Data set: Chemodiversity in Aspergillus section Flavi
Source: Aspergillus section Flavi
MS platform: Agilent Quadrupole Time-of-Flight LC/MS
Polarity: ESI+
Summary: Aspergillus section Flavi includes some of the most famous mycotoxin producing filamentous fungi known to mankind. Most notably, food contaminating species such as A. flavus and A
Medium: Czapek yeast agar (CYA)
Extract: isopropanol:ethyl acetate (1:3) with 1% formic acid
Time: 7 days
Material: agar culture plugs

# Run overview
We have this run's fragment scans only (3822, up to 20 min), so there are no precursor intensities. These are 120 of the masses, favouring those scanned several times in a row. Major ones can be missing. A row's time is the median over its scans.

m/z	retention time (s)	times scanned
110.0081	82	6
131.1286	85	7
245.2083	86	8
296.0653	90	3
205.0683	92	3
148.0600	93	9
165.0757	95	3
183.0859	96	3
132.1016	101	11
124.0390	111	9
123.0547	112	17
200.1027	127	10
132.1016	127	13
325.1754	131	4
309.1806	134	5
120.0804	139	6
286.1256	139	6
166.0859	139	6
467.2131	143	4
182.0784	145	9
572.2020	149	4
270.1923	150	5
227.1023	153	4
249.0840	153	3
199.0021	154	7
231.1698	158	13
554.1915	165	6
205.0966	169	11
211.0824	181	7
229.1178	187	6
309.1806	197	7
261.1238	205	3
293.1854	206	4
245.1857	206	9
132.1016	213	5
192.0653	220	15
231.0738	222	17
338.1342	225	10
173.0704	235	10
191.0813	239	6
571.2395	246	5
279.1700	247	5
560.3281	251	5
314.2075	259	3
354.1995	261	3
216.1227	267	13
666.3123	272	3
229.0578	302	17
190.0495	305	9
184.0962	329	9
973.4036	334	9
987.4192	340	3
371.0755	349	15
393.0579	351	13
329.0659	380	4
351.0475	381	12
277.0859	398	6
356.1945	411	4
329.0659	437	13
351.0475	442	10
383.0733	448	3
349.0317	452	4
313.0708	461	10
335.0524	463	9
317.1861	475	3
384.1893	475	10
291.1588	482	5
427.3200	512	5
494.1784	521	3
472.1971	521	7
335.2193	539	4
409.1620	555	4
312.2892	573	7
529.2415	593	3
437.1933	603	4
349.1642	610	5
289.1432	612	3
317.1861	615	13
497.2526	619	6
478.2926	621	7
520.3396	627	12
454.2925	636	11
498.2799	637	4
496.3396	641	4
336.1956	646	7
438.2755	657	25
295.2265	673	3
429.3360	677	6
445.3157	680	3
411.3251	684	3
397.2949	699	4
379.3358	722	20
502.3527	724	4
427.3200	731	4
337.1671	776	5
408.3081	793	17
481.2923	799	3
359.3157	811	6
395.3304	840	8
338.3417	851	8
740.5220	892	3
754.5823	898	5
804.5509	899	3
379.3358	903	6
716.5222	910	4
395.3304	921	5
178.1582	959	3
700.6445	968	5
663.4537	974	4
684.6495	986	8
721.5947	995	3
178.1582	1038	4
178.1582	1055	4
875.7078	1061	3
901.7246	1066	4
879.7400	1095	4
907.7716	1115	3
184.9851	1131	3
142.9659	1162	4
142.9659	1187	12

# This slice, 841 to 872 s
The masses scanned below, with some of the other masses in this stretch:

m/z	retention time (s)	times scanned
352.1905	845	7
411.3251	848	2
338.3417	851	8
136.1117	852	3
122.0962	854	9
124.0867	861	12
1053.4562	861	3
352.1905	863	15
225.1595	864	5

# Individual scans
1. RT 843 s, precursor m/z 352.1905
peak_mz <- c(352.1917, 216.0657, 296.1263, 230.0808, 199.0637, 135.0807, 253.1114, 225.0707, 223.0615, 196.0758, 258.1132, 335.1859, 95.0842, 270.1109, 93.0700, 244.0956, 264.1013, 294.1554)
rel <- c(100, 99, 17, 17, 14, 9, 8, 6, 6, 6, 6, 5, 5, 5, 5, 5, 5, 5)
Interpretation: Composition C22H26NO3+; not identified further.
Peak formulas, by exact mass:
352.1917: C22H26NO3+ (precursor)
296.1263: C18H18NO3+
270.1109: C16H16NO3+
264.1013: C17H14NO2+
258.1132: C15H16NO3+
244.0956: C14H14NO3+
230.0808: C13H12NO3+
216.0657: C12H10NO3+
196.0758: C13H10NO+
135.0807: C9H11O+
93.0700: C7H9+

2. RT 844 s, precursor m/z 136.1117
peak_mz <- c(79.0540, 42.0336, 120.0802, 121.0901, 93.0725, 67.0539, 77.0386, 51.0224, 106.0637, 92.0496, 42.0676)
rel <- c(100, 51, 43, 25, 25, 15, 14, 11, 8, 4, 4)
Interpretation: Composition C9H14N+; not identified further.
Peak formulas, by exact mass:
120.0802: C8H10N+
92.0496: C6H6N+
79.0540: C6H7+
77.0386: C6H5+
67.0539: C5H7+
51.0224: C4H3+
42.0336: C2H4N+

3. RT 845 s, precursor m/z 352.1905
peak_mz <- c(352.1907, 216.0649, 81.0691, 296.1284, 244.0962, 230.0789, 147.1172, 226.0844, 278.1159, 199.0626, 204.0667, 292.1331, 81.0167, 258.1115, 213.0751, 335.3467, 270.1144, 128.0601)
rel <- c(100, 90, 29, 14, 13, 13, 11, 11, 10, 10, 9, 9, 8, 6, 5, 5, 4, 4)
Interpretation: Composition C22H26NO3+; not identified further.
Peak formulas, by exact mass:
352.1907: C22H26NO3+ (precursor)
296.1284: C18H18NO3+
292.1331: C19H18NO2+
278.1159: C18H16NO2+
258.1115: C15H16NO3+
244.0962: C14H14NO3+
216.0649: C12H10NO3+
199.0626: C12H9NO2+•
147.1172: C11H15+
81.0691: C6H9+

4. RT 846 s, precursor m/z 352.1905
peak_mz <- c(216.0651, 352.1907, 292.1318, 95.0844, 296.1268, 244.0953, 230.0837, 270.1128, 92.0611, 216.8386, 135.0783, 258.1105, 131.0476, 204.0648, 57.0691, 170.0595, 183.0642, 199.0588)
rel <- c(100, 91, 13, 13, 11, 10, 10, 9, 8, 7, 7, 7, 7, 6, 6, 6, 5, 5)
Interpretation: Composition C22H26NO3+; not identified further.
Peak formulas, by exact mass:
352.1907: C22H26NO3+ (precursor)
296.1268: C18H18NO3+
292.1318: C19H18NO2+
270.1128: C16H16NO3+
244.0953: C14H14NO3+
216.0651: C12H10NO3+
204.0648: C11H10NO3+
170.0595: C11H8NO+
57.0691: C4H9+

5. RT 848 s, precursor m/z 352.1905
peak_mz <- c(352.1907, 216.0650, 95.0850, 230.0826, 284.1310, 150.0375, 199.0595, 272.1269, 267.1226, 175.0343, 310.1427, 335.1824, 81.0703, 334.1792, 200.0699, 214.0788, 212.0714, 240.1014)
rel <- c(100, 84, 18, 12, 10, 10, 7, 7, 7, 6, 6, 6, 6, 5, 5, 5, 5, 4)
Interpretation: Composition C22H26NO3+; not identified further.
Peak formulas, by exact mass:
352.1907: C22H26NO3+ (precursor)
334.1792: C22H24NO2+
310.1427: C19H20NO3+
272.1269: C16H18NO3+
240.1014: C15H14NO2+
216.0650: C12H10NO3+
212.0714: C13H10NO2+
200.0699: C12H10NO2+
95.0850: C7H11+
81.0703: C6H9+

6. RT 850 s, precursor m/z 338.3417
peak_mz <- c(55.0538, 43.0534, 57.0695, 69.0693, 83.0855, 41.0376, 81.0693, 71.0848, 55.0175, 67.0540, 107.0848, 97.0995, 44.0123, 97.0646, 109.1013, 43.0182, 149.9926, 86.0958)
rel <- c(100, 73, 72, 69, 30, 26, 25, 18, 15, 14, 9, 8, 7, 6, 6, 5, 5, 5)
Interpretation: C22H43NO, [M+H]+: FA 22:1 amide or an isomer (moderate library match). Belongs to fatty acid amide.
Peak formulas, by exact mass:
109.1013: C8H13+
107.0848: C8H11+
97.0646: C6H9O+
83.0855: C6H11+
81.0693: C6H9+
71.0848: C5H11+
69.0693: C5H9+
67.0540: C5H7+
57.0695: C4H9+
55.0538: C4H7+
55.0175: C3H3O+
43.0534: C3H7+
43.0182: C2H3O+
41.0376: C3H5+

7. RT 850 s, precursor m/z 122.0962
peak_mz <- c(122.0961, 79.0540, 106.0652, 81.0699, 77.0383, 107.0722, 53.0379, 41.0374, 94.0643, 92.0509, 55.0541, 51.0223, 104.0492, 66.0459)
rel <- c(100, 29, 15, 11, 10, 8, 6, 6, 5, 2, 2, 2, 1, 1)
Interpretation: Composition C8H12N+; not identified further. Class: Pyridines and derivatives.
Peak formulas, by exact mass:
122.0961: C8H12N+ (precursor)
107.0722: C7H9N+•
106.0652: C7H8N+
94.0643: C6H8N+
81.0699: C6H9+
79.0540: C6H7+
77.0383: C6H5+
55.0541: C4H7+
53.0379: C4H5+
51.0223: C4H3+

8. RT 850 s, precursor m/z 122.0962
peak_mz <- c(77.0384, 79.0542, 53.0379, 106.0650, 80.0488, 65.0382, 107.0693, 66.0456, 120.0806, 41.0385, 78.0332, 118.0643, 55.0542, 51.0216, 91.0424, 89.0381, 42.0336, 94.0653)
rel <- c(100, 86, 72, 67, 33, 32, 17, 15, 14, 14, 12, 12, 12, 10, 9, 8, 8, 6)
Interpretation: Composition C8H12N+; not identified further. Class: Pyridines and derivatives.
Peak formulas, by exact mass:
106.0650: C7H8N+
94.0653: C6H8N+
80.0488: C5H6N+
79.0542: C6H7+
78.0332: C5H4N+
77.0384: C6H5+
65.0382: C5H5+
55.0542: C4H7+
53.0379: C4H5+
42.0336: C2H4N+
41.0385: C3H5+

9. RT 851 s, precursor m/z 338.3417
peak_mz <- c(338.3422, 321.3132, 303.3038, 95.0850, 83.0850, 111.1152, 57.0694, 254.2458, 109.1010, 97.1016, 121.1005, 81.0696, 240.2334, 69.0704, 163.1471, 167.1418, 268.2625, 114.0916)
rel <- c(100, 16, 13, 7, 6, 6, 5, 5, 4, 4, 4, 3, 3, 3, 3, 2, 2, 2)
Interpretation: Ion C22H44NO+, likely [M+H]+ of C22H43NO; structure open. Class: Fatty Acyls.
Peak formulas, by exact mass:
338.3422: C22H44NO+ (precursor)
321.3132: C22H41O+
303.3038: C22H39+
268.2625: C17H34NO+
167.1418: C11H19O+
163.1471: C12H19+
121.1005: C9H13+
114.0916: C6H12NO+
109.1010: C8H13+
97.1016: C7H13+
95.0850: C7H11+
83.0850: C6H11+
81.0696: C6H9+
69.0704: C5H9+
57.0694: C4H9+

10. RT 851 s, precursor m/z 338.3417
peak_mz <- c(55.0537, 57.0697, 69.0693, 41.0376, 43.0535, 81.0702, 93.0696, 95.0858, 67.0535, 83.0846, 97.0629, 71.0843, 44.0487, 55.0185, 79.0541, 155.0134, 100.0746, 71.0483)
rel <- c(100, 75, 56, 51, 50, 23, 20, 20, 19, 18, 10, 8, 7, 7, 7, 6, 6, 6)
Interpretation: Composition C22H44NO+; not identified further. Class: Fatty Acyls.
Peak formulas, by exact mass:
100.0746: C5H10NO+
95.0858: C7H11+
93.0696: C7H9+
83.0846: C6H11+
81.0702: C6H9+
79.0541: C6H7+
71.0483: C4H7O+
69.0693: C5H9+
67.0535: C5H7+
57.0697: C4H9+
55.0537: C4H7+
55.0185: C3H3O+
44.0487: C2H6N+
43.0535: C3H7+
41.0376: C3H5+

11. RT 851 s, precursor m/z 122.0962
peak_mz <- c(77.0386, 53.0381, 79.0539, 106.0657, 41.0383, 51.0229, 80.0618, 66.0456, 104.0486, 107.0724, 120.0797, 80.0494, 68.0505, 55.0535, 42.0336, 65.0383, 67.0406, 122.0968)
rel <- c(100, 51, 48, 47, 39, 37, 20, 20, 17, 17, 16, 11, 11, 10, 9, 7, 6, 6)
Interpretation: Composition C8H12N+; not identified further. Class: Pyridines and derivatives.
Peak formulas, by exact mass:
122.0968: C8H12N+ (precursor)
107.0724: C7H9N+•
106.0657: C7H8N+
80.0494: C5H6N+
79.0539: C6H7+
77.0386: C6H5+
65.0383: C5H5+
55.0535: C4H7+
53.0381: C4H5+
51.0229: C4H3+
42.0336: C2H4N+
41.0383: C3H5+

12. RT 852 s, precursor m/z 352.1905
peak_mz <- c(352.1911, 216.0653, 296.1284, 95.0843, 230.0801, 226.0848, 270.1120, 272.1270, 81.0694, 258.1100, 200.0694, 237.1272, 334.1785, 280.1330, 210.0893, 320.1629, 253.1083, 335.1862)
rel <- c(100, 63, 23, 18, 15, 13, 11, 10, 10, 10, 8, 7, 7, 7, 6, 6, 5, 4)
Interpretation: Composition C22H26NO3+; not identified further.
Peak formulas, by exact mass:
352.1911: C22H26NO3+ (precursor)
334.1785: C22H24NO2+
320.1629: C21H22NO2+
296.1284: C18H18NO3+
280.1330: C18H18NO2+
272.1270: C16H18NO3+
270.1120: C16H16NO3+
237.1272: C17H17O+
230.0801: C13H12NO3+
226.0848: C14H12NO2+
216.0653: C12H10NO3+
200.0694: C12H10NO2+
81.0694: C6H9+

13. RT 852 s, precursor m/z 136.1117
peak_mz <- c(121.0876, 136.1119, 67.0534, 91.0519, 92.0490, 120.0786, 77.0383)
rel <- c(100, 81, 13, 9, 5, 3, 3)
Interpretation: Composition C9H14N+; not identified further.
Peak formulas, by exact mass:
136.1119: C9H14N+ (precursor)
121.0876: C8H11N+•
92.0490: C6H6N+
67.0534: C5H7+

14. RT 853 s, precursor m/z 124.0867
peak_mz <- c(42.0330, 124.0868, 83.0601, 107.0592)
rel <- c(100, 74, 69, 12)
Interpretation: Composition C6H10N3+; not identified further.
Peak formulas, by exact mass:
124.0868: C6H10N3+ (precursor)
107.0592: C6H7N2+
83.0601: C4H7N2+
42.0330: C2H4N+

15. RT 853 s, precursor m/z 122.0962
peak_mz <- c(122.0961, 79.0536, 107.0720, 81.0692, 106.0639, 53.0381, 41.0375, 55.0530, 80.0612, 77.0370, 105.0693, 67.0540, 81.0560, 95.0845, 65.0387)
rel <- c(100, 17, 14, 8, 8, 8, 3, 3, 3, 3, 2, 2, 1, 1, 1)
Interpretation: Composition C8H12N+; not identified further. Class: Pyridines and derivatives.
Peak formulas, by exact mass:
122.0961: C8H12N+ (precursor)
107.0720: C7H9N+•
105.0693: C8H9+
95.0845: C7H11+
81.0692: C6H9+
79.0536: C6H7+
67.0540: C5H7+
53.0381: C4H5+

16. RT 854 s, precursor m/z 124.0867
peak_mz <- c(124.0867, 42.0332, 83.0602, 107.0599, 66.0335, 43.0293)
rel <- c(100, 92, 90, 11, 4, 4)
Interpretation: Composition C6H10N3+; not identified further.
Peak formulas, by exact mass:
124.0867: C6H10N3+ (precursor)
107.0599: C6H7N2+
83.0602: C4H7N2+
66.0335: C4H4N+
42.0332: C2H4N+

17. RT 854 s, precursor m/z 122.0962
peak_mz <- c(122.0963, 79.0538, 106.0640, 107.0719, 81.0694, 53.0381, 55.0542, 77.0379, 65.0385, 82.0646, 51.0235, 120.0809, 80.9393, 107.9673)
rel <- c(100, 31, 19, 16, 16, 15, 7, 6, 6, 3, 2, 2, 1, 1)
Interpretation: Composition C8H12N+; not identified further. Class: Pyridines and derivatives.
Peak formulas, by exact mass:
122.0963: C8H12N+ (precursor)
107.0719: C7H9N+•
106.0640: C7H8N+
82.0646: C5H8N+
81.0694: C6H9+
79.0538: C6H7+
77.0379: C6H5+
65.0385: C5H5+
55.0542: C4H7+
53.0381: C4H5+
51.0235: C4H3+

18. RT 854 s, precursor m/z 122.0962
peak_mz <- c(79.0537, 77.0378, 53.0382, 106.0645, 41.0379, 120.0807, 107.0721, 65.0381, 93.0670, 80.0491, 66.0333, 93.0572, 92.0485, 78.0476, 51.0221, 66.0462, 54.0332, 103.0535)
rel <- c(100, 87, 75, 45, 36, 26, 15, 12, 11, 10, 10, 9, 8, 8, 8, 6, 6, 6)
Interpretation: Composition C8H12N+; not identified further. Class: Pyridines and derivatives.
Peak formulas, by exact mass:
107.0721: C7H9N+•
106.0645: C7H8N+
92.0485: C6H6N+
80.0491: C5H6N+
79.0537: C6H7+
77.0378: C6H5+
66.0333: C4H4N+
65.0381: C5H5+
54.0332: C3H4N+
53.0382: C4H5+
51.0221: C4H3+
41.0379: C3H5+

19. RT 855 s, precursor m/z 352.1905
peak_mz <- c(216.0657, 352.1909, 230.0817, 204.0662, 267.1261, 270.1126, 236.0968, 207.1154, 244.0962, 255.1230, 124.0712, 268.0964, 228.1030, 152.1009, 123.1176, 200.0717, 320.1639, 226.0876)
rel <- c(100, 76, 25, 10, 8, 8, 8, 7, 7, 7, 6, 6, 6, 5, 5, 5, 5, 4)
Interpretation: Composition C22H26NO3+; not identified further.
Peak formulas, by exact mass:
352.1909: C22H26NO3+ (precursor)
320.1639: C21H22NO2+
270.1126: C16H16NO3+
268.0964: C16H14NO3+
244.0962: C14H14NO3+
230.0817: C13H12NO3+
216.0657: C12H10NO3+
207.1154: C16H15+
204.0662: C11H10NO3+
123.1176: C9H15+

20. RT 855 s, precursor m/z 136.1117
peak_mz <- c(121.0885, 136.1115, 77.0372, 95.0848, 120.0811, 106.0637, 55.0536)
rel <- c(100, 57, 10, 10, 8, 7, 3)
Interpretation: Composition C9H14N+; not identified further.
Peak formulas, by exact mass:
136.1115: C9H14N+ (precursor)
121.0885: C8H11N+•
120.0811: C8H10N+
95.0848: C7H11+

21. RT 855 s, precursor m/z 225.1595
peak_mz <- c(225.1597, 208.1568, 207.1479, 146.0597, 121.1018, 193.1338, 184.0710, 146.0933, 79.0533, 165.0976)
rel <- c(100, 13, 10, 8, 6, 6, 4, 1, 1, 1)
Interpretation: Composition C12H21N2O2+; not identified further.
Chance of each structure for C12H20N2O2 [M+H]+:
0.11 Neoaspergillic acid, CC(C)Cc1ncc(CC(C)C)[n+]([O-])c1O
0.03 CC(=NO)C1=C(C)C(=NO)C(C)(C)C1(C)C
0.86 none of these
Peak formulas, by exact mass:
225.1597: C12H21N2O2+ (precursor)
208.1568: C12H20N2O+•
207.1479: C12H19N2O+
193.1338: C11H17N2O+
121.1018: C9H13+
79.0533: C6H7+

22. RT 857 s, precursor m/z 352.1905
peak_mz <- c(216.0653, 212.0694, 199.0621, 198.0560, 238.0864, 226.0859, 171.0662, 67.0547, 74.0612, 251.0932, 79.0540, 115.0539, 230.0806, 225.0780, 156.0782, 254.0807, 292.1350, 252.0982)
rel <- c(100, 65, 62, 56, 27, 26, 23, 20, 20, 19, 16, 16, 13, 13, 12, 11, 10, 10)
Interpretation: Best ion formula, uncertain: C22H26NO3+.
Peak formulas, by exact mass:
254.0807: C15H12NO3+
251.0932: C16H13NO2+•
238.0864: C15H12NO2+
230.0806: C13H12NO3+
226.0859: C14H12NO2+
225.0780: C14H11NO2+•
216.0653: C12H10NO3+
212.0694: C13H10NO2+
199.0621: C12H9NO2+•
115.0539: C9H7+
79.0540: C6H7+
67.0547: C5H7+

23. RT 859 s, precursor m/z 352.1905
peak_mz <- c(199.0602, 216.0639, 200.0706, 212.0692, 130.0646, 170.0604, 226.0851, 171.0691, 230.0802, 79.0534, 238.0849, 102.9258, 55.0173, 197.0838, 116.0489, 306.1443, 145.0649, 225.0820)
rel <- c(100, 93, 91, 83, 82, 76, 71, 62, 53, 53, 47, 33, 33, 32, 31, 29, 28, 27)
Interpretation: Best ion formula, uncertain: C22H26NO3+.
Peak formulas, by exact mass:
238.0849: C15H12NO2+
230.0802: C13H12NO3+
226.0851: C14H12NO2+
212.0692: C13H10NO2+
200.0706: C12H10NO2+
197.0838: C13H11NO+•
170.0604: C11H8NO+
145.0649: C10H9O+
130.0646: C9H8N+
116.0489: C8H6N+
79.0534: C6H7+
55.0173: C3H3O+

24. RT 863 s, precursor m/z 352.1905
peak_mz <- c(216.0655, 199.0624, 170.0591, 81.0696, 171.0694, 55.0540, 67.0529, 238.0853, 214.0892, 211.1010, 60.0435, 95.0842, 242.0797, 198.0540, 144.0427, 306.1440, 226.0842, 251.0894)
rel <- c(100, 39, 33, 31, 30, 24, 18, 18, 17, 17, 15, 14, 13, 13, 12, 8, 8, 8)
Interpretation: Best ion formula, uncertain: C22H26NO3+.
Peak formulas, by exact mass:
242.0797: C14H12NO3+
238.0853: C15H12NO2+
216.0655: C12H10NO3+
199.0624: C12H9NO2+•
198.0540: C12H8NO2+
170.0591: C11H8NO+
81.0696: C6H9+
60.0435: C2H6NO+
55.0540: C4H7+

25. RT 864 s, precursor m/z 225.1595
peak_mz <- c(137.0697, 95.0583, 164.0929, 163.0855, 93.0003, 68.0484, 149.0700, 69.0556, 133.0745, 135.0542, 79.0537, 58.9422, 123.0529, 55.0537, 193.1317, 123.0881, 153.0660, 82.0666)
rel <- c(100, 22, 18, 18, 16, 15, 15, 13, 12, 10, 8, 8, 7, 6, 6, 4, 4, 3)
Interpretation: Best ion formula, uncertain: C12H21N2O2+.

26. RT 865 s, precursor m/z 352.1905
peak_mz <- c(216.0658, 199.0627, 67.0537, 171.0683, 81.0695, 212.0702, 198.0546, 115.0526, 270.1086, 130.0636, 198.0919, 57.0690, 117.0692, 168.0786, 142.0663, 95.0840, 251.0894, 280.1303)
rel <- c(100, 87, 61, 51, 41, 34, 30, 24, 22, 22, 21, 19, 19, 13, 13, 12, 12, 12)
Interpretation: Best ion formula, uncertain: C22H26NO3+.
Peak formulas, by exact mass:
216.0658: C12H10NO3+
212.0702: C13H10NO2+
199.0627: C12H9NO2+•
198.0919: C13H12NO+
198.0546: C12H8NO2+
171.0683: C11H9NO+•
168.0786: C9H12O3+•
117.0692: C9H9+
81.0695: C6H9+
67.0537: C5H7+
57.0690: C4H9+

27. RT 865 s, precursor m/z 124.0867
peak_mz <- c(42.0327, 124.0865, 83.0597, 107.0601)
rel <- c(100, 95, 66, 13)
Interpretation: Composition C6H10N3+; not identified further. This scan alone may not settle the call.

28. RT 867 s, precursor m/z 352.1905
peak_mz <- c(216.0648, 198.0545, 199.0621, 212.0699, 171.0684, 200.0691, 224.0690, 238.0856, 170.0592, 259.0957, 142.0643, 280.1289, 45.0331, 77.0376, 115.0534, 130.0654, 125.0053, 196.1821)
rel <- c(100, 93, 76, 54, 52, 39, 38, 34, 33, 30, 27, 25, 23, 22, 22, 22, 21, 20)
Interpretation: Best ion formula, uncertain: C22H26NO3+.
Peak formulas, by exact mass:
238.0856: C15H12NO2+
224.0690: C14H10NO2+
216.0648: C12H10NO3+
212.0699: C13H10NO2+
199.0621: C12H9NO2+•
198.0545: C12H8NO2+
171.0684: C11H9NO+•
170.0592: C11H8NO+
142.0643: C10H8N+
130.0654: C9H8N+
115.0534: C9H7+
77.0376: C6H5+
45.0331: C2H5O+

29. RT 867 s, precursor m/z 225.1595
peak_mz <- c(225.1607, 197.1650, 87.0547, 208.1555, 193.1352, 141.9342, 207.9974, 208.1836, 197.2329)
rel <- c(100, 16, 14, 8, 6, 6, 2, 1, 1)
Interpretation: Best ion formula, uncertain: C12H21N2O2+. Class: Carboxylic acids and derivatives.
Peak formulas, by exact mass:
225.1607: C12H21N2O2+ (precursor)
208.1555: C12H20N2O+•
197.1650: C11H21N2O+
87.0547: C3H7N2O+

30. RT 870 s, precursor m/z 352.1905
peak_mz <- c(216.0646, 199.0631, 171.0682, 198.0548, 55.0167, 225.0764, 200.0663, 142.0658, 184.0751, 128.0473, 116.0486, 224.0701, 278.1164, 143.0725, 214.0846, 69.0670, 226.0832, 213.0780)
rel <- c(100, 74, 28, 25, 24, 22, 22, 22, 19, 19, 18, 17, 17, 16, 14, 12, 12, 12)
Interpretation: Best ion formula, uncertain: C22H26NO3+.
Peak formulas, by exact mass:
278.1164: C18H16NO2+
224.0701: C14H10NO2+
216.0646: C12H10NO3+
213.0780: C13H11NO2+•
199.0631: C12H9NO2+•
198.0548: C12H8NO2+
184.0751: C12H10NO+
171.0682: C11H9NO+•
143.0725: C10H9N+•
142.0658: C10H8N+
116.0486: C8H6N+

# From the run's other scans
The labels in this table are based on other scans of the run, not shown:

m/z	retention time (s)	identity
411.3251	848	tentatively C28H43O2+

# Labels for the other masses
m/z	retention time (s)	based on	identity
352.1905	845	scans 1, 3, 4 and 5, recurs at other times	C22H26NO3+ (perhaps background, or a peak's tail)
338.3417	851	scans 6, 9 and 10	tentatively FA 22:1 amide or an isomer, C22H43NO [M+H]+, usually a lab contaminant
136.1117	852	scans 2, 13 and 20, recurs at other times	C9H14N+ (perhaps background, or a peak's tail)
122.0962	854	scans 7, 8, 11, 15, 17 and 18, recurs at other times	C8H12N+ (perhaps background, or a peak's tail)
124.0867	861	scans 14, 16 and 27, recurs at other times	C6H10N3+ (perhaps background, or a peak's tail)
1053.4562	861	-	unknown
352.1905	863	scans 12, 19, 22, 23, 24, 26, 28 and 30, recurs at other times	C22H26NO3+ (perhaps background, or a peak's tail)
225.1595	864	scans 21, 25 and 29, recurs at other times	C12H21N2O2+ (perhaps background, or a peak's tail)